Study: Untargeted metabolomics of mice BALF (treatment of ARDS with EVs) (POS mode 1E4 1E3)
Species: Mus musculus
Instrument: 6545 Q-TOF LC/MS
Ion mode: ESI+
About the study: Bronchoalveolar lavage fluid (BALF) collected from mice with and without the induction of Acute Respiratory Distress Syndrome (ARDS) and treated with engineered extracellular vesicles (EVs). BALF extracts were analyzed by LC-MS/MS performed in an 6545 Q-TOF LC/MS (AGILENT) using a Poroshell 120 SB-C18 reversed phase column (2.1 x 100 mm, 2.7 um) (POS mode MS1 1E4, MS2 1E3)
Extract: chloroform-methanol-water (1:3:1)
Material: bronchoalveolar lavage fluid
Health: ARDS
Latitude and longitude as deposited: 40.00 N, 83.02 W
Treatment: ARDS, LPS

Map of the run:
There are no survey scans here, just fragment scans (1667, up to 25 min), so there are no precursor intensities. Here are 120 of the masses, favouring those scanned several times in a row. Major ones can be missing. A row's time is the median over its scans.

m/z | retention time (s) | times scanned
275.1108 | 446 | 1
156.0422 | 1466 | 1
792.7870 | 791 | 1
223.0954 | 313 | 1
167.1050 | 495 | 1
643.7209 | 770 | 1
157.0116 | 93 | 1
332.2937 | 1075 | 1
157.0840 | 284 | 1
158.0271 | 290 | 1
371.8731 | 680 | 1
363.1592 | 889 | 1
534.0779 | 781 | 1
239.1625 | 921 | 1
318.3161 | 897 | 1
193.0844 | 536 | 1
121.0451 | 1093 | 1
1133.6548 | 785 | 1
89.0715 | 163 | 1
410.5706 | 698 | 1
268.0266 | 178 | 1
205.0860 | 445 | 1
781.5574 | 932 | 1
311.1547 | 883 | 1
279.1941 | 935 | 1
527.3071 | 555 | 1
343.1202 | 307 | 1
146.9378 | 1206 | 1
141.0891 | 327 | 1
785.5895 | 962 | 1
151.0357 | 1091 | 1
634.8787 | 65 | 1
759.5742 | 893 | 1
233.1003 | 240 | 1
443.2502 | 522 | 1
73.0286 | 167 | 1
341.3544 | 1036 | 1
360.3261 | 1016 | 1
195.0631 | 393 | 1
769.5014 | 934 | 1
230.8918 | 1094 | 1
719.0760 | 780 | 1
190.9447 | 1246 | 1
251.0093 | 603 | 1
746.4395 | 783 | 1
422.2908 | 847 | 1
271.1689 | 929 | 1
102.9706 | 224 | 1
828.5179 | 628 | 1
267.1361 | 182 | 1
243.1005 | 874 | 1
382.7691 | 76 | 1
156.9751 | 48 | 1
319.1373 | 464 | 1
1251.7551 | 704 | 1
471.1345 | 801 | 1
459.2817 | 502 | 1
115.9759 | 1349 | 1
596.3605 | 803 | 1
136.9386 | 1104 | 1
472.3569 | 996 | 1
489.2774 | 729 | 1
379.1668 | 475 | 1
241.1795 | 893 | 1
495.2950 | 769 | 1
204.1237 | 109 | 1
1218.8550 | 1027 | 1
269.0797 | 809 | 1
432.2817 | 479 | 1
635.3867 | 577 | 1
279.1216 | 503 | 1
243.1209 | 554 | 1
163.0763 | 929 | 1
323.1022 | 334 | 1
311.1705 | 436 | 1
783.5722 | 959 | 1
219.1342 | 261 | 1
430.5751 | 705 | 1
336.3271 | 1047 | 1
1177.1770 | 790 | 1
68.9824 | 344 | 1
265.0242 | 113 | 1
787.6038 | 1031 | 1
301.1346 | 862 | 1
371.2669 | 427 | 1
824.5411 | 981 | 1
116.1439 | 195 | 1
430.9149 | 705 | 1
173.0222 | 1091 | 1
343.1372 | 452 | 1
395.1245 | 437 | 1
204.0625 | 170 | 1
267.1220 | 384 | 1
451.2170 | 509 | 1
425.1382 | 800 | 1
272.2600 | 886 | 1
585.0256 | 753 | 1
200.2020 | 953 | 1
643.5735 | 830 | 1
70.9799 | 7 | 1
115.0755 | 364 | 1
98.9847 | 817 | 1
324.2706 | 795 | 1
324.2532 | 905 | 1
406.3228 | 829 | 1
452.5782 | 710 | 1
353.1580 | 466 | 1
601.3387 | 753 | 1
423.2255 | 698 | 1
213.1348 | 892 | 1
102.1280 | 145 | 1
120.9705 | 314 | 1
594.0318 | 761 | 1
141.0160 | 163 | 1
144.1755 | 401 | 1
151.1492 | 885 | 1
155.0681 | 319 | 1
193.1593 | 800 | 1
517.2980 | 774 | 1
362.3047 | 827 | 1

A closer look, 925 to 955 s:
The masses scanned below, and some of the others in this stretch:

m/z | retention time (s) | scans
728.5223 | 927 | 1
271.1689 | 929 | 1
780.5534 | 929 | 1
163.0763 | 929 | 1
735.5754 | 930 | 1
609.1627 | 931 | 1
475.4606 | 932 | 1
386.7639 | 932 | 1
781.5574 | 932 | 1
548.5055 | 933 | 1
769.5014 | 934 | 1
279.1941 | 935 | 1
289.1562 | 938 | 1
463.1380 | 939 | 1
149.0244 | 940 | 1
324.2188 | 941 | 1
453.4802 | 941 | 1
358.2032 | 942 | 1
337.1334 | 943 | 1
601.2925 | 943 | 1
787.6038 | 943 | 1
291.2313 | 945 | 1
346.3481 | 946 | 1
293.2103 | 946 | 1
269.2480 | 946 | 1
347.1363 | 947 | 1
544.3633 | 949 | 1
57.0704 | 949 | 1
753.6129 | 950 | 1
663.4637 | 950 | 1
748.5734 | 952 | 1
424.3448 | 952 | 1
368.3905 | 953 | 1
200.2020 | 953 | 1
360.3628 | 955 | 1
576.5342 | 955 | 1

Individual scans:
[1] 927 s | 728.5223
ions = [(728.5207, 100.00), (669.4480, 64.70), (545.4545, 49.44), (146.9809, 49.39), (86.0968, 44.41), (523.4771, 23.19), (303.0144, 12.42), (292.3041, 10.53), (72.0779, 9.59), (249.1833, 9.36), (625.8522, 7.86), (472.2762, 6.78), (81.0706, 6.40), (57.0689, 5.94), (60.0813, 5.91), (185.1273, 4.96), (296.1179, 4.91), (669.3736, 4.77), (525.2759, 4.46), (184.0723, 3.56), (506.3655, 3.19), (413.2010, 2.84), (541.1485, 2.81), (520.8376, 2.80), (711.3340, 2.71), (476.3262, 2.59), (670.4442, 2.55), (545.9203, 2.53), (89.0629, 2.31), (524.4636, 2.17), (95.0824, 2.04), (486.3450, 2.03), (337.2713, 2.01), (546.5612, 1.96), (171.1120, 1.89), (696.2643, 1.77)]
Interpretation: Ion C38H76NNaO8P+, likely [M+Na]+ of C38H76NO8P; structure open. Likely class: Glycerophospholipids.
Assigned peaks: 60.0813 C3H10N+; 81.0706 C6H9+; 86.0968 C5H12N+; 249.1833 C14H26NaO2+; 523.4771 C36H61NO+•; 545.4545 C33H62NaO4+; 669.4480 C35H67NaO8P+ loss of C3H9N; 728.5207 precursor

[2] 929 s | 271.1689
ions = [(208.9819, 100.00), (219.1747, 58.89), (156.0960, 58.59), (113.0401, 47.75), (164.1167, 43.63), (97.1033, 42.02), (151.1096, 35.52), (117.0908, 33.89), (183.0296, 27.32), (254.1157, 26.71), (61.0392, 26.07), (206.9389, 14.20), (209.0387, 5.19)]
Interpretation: Ion formula probably C16H24NaO2+. Another ion of the same compound would help confirm this. Some main peaks are unassigned, so the spectrum may be mixed.

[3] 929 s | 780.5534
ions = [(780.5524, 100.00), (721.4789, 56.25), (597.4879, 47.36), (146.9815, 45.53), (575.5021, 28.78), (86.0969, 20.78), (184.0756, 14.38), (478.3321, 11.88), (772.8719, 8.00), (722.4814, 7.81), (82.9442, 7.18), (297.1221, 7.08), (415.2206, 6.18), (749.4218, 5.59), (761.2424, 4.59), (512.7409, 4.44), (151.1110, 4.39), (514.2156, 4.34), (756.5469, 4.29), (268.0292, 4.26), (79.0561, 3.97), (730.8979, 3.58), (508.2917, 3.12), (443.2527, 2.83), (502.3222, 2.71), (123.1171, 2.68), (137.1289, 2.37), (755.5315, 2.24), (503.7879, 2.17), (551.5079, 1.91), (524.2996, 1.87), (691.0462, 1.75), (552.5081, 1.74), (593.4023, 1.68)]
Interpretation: Ion C42H80NNaO8P+, likely [M+Na]+ of C42H80NO8P; structure open. Likely class: Glycerophospholipids.
Assigned peaks: 86.0969 C5H12N+; 123.1171 C9H15+; 146.9815 C2H5NaO4P+; 184.0756 C12H10NO+; 297.1221 C13H23NaO4P+; 478.3321 C24H49NO6P+; 721.4789 C39H71NaO8P+ loss of C3H9N; 780.5524 precursor

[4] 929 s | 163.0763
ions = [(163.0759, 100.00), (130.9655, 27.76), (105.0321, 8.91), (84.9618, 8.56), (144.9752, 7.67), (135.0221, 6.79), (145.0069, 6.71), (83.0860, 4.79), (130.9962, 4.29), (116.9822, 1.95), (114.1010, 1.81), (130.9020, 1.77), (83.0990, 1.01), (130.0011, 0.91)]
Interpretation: Ion formula C10H11O2+; adduct and structure open. This scan alone may not settle the call.

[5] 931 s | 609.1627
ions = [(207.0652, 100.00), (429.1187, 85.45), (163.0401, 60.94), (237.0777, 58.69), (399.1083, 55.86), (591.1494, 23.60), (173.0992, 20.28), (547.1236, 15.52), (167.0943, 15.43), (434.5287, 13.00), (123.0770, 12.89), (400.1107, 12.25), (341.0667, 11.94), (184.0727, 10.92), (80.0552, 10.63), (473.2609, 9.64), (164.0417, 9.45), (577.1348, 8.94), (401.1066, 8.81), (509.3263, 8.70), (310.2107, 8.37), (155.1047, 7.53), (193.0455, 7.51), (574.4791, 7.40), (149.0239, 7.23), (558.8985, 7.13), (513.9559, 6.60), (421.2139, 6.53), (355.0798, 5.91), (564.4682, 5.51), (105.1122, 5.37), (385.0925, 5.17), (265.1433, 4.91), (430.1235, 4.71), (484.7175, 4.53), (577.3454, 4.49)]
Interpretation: Ion C31H29O13+, likely [M+H]+ of C31H28O13; structure open.
Assigned peaks: 149.0239 C8H5O3+; 163.0401 C9H7O3+; 207.0652 C11H11O4+; 237.0777 C12H13O5+; 265.1433 C15H21O4+; 341.0667 C18H13O7+; 385.0925 C20H17O8+; 399.1083 C21H19O8+; 429.1187 C22H21O9+; 547.1236 C29H23O11+ loss of C2H6O2; 577.1348 C30H25O12+ loss of CH4O; 591.1494 C31H27O12+ loss of H2O

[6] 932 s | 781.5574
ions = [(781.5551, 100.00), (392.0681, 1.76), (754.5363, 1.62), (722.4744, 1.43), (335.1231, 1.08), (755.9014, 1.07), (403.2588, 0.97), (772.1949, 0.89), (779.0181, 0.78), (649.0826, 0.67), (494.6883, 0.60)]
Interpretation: Ion formula probably C42H80NNaO8P+. What was isolated is the M+1 isotope of that ion.

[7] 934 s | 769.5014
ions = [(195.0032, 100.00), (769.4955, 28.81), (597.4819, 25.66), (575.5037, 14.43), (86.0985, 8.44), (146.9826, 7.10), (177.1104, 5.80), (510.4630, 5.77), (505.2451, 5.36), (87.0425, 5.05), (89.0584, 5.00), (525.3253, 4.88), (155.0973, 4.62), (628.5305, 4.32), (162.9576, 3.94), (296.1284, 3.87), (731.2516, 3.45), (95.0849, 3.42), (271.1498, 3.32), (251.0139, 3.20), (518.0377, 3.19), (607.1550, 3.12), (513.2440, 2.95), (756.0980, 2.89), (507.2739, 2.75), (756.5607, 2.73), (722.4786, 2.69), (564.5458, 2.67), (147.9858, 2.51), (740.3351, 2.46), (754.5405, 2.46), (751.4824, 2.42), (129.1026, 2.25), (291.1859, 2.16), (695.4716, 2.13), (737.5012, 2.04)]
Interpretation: Ion formula probably C40H75NaO10P+.
Assigned peaks: 146.9826 C2H5NaO4P+; 195.0032 C3H9NaO6P+; 769.4955 precursor

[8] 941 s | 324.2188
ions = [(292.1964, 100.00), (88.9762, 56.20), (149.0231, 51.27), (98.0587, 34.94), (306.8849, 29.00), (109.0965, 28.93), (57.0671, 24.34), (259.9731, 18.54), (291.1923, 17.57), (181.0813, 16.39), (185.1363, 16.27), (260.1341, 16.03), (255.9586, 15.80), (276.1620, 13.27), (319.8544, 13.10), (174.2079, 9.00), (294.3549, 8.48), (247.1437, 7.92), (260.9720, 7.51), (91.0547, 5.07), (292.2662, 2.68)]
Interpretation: Ion formula probably C18H30NO4+. This scan alone may not settle the call. Some main peaks are unassigned, so the spectrum may be mixed.

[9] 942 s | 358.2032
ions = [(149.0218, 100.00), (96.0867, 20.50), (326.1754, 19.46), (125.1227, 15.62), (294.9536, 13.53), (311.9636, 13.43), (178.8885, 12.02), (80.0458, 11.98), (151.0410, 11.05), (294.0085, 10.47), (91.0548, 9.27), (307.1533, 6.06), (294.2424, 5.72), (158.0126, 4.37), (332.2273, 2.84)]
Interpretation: Ion formula probably C21H28NO4+. This scan alone may not settle the call.

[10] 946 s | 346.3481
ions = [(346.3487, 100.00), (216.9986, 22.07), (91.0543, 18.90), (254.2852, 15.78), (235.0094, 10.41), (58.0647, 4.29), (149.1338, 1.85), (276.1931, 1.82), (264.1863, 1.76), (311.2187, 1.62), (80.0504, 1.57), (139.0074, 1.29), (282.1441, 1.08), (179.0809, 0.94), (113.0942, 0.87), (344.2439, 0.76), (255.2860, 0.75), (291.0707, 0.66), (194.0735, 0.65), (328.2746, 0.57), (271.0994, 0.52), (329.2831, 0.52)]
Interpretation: Ion formula C24H44N+; adduct and structure open. Likely class: Benzene and substituted derivatives.
Assigned peaks: 58.0647 C3H8N+; 80.0504 C5H6N+; 91.0543 C7H7+; 149.1338 C11H17+; 254.2852 C17H36N+ loss of C7H8; 346.3487 precursor

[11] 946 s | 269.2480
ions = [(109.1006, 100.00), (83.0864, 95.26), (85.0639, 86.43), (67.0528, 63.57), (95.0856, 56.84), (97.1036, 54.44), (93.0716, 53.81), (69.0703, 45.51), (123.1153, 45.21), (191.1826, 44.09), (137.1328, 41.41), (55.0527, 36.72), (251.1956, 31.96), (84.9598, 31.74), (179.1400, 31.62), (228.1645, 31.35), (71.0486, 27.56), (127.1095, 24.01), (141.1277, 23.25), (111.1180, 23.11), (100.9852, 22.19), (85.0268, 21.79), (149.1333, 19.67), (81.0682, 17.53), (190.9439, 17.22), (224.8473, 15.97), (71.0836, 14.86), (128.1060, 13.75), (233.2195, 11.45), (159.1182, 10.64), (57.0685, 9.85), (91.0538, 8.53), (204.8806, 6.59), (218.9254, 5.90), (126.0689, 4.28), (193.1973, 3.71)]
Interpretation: Ion formula C17H33O2+; adduct and structure open.

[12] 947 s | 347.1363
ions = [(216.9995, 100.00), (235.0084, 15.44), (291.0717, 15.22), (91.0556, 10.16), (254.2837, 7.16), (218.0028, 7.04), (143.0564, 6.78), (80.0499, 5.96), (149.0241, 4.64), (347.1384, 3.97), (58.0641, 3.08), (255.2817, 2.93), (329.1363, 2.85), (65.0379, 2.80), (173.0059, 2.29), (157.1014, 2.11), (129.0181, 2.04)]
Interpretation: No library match. Candidate ion formulas, none certain: C15H23O9+, score 0.16.

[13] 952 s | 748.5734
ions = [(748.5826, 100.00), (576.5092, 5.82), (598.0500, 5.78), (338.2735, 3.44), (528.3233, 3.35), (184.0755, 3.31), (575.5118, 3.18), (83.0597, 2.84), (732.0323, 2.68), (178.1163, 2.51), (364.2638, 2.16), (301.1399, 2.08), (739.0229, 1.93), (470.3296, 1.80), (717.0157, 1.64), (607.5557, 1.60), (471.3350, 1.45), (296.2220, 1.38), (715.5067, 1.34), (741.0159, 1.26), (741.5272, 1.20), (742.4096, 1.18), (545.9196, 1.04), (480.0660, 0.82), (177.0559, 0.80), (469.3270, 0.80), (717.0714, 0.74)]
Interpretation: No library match. No formula scored well. Mass differences fit C2H8NO4P to 607.5557.

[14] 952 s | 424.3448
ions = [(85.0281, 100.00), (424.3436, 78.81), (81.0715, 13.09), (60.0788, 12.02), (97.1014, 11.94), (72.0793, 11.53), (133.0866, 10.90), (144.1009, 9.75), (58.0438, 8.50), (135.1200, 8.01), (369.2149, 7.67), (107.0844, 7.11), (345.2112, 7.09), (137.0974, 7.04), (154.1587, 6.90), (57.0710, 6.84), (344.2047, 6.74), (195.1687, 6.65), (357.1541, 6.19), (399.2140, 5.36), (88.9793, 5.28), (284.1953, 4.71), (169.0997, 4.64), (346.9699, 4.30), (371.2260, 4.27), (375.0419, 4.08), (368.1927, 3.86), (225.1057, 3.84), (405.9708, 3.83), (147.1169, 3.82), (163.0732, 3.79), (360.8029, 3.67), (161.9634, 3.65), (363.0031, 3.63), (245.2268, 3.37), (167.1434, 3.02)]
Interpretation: Ion formula C25H46NO4+; adduct and structure open. Likely class: Fatty Acyls.
Assigned peaks: 57.0710 C4H9+; 85.0281 C4H5O2+; 97.1014 C7H13+; 137.0974 C9H13O+; 154.1587 C10H20N+; 424.3436 precursor

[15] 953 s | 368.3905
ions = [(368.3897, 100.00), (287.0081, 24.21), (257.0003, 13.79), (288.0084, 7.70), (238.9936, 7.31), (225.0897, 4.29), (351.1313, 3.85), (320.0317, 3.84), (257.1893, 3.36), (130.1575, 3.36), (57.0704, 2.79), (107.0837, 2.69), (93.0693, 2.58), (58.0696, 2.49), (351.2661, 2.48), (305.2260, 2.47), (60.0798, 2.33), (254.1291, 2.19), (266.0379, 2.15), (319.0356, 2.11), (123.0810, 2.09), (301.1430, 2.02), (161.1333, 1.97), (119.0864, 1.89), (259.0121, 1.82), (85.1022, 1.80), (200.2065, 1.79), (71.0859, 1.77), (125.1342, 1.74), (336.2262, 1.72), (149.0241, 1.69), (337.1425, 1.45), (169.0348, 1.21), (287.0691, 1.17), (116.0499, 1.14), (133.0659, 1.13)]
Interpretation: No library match. No formula scored well.

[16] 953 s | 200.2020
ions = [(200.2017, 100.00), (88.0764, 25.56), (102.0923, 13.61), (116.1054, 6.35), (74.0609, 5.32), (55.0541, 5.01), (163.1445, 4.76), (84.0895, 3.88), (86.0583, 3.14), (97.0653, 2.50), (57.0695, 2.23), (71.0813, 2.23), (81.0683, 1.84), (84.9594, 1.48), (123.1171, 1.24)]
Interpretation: Likely Dodecanamide, CCCCCCCCCCCC(N)=O or a close isomer (C12H25NO, [M+H]+). Likely class: Fatty Acyls.
Assigned peaks: 55.0541 C4H7+; 57.0695 C4H9+; 74.0609 C3H8NO+; 88.0764 C4H10NO+; 97.0653 C6H9O+; 102.0923 C5H12NO+ loss of C7H14; 123.1171 C9H15+; 200.2017 precursor

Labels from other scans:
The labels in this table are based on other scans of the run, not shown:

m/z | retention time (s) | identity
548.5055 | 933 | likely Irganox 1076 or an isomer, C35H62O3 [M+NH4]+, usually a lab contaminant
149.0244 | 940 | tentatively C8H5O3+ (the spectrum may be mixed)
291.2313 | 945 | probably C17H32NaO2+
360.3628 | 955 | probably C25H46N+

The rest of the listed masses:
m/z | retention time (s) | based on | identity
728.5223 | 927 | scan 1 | probably C38H76NO8P [M+Na]+
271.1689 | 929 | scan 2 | tentatively C16H24NaO2+ (the spectrum may be mixed)
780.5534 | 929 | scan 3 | probably C42H80NO8P [M+Na]+
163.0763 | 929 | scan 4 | probably C10H11O2+
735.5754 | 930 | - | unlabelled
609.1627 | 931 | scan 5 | probably C31H28O13 [M+H]+
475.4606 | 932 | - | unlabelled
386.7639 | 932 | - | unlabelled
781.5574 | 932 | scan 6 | perhaps an isotope peak of C42H80NNaO8P+
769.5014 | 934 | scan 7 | tentatively C40H75NaO10P+
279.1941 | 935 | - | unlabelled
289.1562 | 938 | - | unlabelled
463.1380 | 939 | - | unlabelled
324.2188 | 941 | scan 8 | tentatively C18H30NO4+ (the spectrum may be mixed)
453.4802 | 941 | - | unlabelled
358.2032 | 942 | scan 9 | tentatively C21H28NO4+
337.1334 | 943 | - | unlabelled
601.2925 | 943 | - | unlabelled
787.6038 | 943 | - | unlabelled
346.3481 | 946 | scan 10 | C24H44N+
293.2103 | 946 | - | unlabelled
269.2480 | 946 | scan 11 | probably C17H33O2+
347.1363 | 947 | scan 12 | unlabelled
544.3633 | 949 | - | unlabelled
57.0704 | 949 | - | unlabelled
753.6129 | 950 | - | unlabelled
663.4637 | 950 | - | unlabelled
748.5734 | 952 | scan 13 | unlabelled
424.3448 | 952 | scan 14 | C25H46NO4+
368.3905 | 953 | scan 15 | unlabelled
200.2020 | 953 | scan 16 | likely Dodecanamide or an isomer, C12H25NO [M+H]+, usually a lab contaminant
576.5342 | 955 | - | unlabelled